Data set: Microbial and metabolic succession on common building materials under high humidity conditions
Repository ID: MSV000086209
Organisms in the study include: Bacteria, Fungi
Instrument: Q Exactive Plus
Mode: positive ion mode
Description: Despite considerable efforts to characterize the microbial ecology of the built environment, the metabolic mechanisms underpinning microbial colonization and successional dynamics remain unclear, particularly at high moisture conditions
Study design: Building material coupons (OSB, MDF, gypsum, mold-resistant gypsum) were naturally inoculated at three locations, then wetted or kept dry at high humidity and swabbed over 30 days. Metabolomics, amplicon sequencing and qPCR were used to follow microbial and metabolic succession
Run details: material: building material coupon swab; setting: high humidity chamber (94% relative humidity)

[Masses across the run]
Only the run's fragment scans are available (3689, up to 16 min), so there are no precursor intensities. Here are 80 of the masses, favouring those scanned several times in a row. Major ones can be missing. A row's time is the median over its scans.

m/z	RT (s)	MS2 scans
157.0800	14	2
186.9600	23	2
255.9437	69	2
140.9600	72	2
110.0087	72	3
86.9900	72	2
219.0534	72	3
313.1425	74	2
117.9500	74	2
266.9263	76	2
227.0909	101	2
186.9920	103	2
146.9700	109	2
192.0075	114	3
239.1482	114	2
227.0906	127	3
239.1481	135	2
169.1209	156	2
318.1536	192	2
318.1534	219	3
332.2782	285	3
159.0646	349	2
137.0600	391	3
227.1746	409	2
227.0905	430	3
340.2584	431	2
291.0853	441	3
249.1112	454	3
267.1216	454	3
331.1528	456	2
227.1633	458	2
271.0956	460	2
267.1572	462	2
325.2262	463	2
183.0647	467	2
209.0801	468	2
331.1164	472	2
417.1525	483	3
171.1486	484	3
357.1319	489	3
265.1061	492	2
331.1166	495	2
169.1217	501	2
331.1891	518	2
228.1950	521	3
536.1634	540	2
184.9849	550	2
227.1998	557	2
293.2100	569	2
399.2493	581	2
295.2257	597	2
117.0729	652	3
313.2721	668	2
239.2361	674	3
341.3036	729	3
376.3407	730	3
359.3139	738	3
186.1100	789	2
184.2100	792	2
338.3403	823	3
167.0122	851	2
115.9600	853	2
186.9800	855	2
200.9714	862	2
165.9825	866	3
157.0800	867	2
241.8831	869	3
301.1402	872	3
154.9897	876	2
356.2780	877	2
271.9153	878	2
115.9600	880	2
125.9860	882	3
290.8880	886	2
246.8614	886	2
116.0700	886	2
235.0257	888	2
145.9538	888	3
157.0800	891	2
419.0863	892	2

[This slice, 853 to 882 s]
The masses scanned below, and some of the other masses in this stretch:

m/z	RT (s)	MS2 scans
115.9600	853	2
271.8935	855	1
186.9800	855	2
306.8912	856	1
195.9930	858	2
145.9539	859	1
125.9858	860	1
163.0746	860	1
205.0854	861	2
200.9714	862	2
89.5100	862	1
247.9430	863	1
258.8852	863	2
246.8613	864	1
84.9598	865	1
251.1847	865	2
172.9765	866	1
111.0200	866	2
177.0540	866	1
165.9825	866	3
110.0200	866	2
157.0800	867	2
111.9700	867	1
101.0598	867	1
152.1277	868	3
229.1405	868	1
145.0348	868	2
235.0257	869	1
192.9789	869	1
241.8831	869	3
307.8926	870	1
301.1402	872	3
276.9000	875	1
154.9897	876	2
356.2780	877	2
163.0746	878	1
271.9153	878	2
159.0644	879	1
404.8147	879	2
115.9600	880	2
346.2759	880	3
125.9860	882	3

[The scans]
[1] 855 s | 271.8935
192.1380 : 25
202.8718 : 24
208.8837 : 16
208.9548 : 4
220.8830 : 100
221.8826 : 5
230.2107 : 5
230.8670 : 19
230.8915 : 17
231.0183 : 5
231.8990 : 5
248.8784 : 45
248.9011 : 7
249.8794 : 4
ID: Reads as inorganic or metal-containing ion.

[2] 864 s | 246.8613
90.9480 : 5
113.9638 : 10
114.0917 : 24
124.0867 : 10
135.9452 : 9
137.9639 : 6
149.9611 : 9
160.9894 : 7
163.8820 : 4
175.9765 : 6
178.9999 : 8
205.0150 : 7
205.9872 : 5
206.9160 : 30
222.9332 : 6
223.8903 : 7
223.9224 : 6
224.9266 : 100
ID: Reads as inorganic or metal-containing ion.

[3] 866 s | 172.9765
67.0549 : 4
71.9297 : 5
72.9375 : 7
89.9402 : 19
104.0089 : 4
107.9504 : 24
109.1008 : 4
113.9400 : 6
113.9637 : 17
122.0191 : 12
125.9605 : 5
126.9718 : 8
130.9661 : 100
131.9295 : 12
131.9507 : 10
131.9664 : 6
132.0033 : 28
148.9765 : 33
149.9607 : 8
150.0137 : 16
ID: Reads as inorganic or metal-containing ion.

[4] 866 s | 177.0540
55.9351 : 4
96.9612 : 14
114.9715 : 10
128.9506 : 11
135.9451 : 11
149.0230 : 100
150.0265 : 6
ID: Tentatively Monoethyl phthalate, CCOC(=O)c1ccccc1C(=O)O (C10H10O4, [M+H-H2O]+).
Possible structures for C10H10O4 [M+H-H2O]+ (probability): Monoethyl phthalate, CCOC(=O)c1ccccc1C(=O)O 0.52 | something else 0.48
Annotated peaks: 149.0230 C8H5O3+

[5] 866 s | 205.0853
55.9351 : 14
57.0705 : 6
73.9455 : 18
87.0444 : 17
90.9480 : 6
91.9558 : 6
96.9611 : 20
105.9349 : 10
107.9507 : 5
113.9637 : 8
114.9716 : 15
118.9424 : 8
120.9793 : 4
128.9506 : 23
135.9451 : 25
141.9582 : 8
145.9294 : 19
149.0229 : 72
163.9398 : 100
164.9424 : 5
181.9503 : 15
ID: Tentative composition C12H13O3+. Much of the strong signal is not assigned to this ion.

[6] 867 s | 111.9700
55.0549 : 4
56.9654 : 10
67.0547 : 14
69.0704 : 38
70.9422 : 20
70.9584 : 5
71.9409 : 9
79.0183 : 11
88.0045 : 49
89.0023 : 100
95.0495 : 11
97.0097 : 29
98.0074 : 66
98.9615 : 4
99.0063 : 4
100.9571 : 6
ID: Unknown.

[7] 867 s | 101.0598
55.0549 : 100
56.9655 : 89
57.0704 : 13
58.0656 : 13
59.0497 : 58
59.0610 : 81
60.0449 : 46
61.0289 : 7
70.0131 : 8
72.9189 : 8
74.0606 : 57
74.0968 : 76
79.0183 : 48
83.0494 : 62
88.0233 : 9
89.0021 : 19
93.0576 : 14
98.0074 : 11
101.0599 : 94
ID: Ion C5H9O2+, likely [M+H]+ of C5H8O2; structure open. Much of the strong signal is not assigned to this ion.

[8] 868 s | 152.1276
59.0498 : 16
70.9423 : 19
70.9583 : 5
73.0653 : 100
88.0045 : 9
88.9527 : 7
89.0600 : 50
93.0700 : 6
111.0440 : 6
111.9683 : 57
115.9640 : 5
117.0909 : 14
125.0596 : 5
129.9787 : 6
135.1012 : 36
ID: [M+NH4]+ of C6H14O3; a weak lead is 2-(2-Ethoxyethoxy)ethanol, CCOCCOCCO or something close to it. Class: Organooxygen compounds.
Possible structures for C6H14O3 [M+NH4]+ (probability): 2-(2-Ethoxyethoxy)ethanol, CCOCCOCCO 0.38 | something else 0.62
Annotated peaks: 59.0498 C3H7O+ | 73.0653 C4H9O+ | 89.0600 C4H9O2+ | 117.0909 C6H13O2+ | 135.1012 C6H15O3+

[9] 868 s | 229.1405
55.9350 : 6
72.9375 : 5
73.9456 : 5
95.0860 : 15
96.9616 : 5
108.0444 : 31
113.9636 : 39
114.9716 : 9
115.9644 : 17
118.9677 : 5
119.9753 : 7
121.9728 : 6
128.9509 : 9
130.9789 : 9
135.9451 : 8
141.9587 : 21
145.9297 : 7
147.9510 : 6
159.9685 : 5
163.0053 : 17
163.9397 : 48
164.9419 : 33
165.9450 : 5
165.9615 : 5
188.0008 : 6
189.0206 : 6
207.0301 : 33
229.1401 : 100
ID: Composition C10H22NaO4+; not identified further. Another ion of the same compound would help confirm this. Much of the strong signal is not assigned to this ion.

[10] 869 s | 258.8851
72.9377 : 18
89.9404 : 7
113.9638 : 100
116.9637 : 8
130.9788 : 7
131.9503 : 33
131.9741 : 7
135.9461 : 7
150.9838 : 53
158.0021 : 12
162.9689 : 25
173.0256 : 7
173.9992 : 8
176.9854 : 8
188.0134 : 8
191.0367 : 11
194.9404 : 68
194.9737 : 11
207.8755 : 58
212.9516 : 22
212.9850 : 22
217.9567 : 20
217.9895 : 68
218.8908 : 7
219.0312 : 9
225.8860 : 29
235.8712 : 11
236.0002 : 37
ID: Reads as inorganic or metal-containing ion.

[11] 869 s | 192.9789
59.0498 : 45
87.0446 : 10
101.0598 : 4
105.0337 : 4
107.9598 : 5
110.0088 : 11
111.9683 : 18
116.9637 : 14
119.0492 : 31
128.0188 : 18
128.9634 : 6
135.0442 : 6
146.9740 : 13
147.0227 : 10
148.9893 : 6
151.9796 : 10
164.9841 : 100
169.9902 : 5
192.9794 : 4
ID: Precursor loses CO to 164.9841, CH2O2 to 146.9740.

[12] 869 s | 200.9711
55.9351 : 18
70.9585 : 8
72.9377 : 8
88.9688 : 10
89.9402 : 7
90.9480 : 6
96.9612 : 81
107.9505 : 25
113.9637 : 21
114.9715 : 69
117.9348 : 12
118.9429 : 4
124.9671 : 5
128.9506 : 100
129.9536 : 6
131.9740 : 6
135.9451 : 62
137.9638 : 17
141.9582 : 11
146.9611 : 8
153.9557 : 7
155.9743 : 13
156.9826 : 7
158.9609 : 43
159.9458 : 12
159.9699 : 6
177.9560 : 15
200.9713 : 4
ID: Reads as inorganic or metal-containing ion.

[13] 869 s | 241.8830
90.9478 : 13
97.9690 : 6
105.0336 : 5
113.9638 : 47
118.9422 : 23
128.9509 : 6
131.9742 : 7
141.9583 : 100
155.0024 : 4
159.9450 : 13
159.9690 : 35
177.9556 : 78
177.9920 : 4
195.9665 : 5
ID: Reads as inorganic or metal-containing ion.

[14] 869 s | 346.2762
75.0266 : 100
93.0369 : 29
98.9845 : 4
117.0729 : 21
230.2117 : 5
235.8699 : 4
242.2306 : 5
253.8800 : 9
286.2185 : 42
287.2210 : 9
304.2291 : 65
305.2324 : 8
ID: Candidate ion formulas, none certain: C19H40NO2S+, score 0.22. Precursor loses C3H6 to 304.2291.

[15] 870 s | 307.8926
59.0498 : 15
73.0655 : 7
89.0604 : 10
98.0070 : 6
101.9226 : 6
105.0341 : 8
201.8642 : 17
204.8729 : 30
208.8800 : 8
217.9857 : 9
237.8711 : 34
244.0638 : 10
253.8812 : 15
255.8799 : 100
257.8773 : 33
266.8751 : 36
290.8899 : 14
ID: Reads as inorganic or metal-containing ion.

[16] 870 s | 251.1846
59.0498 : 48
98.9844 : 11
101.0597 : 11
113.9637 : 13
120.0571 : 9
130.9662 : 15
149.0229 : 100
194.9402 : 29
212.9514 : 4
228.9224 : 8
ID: Tentative composition C12H27O5+. The call may need more than this one scan. Much of the strong signal is not assigned to this ion.

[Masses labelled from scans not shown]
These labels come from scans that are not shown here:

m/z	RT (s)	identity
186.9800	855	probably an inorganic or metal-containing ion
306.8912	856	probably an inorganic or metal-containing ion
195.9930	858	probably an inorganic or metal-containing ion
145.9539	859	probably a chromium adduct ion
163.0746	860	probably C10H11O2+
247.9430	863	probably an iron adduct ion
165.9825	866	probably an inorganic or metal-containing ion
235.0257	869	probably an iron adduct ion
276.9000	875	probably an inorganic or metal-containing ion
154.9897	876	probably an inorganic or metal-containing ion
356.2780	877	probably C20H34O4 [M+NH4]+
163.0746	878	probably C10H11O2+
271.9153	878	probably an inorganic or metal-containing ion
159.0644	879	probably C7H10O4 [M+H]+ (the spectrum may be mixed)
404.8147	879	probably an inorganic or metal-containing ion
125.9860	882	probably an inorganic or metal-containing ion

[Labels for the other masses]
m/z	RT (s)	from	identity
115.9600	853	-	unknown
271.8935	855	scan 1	probably an inorganic or metal-containing ion
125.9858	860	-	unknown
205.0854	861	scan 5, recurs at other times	tentatively C12H13O3+ (the spectrum may be mixed) (perhaps background, or a peak's tail)
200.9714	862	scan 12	probably an inorganic or metal-containing ion
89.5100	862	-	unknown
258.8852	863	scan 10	probably an inorganic or metal-containing ion
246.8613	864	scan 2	probably an inorganic or metal-containing ion
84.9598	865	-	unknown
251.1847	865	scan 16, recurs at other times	tentatively C12H27O5+ (the spectrum may be mixed) (perhaps background, or a peak's tail)
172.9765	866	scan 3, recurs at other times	probably an inorganic or metal-containing ion (perhaps background, or a peak's tail)
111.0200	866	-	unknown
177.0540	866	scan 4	tentatively Monoethyl phthalate, C10H10O4 [M+H-H2O]+, usually a lab contaminant
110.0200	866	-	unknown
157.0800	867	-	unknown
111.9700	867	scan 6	unknown
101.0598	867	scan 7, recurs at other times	probably C5H8O2 [M+H]+ (the spectrum may be mixed) (perhaps background, or a peak's tail)
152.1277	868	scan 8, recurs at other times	tentatively 2-(2-Ethoxyethoxy)ethanol or an isomer, C6H14O3 [M+NH4]+, usually a lab contaminant (perhaps background, or a peak's tail)
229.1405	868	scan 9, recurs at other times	probably C10H22NaO4+ (the spectrum may be mixed) (perhaps background, or a peak's tail)
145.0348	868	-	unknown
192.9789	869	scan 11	unknown
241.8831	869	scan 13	probably an inorganic or metal-containing ion
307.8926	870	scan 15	probably an inorganic or metal-containing ion
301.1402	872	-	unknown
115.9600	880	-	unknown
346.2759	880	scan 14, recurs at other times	unknown (perhaps background, or a peak's tail)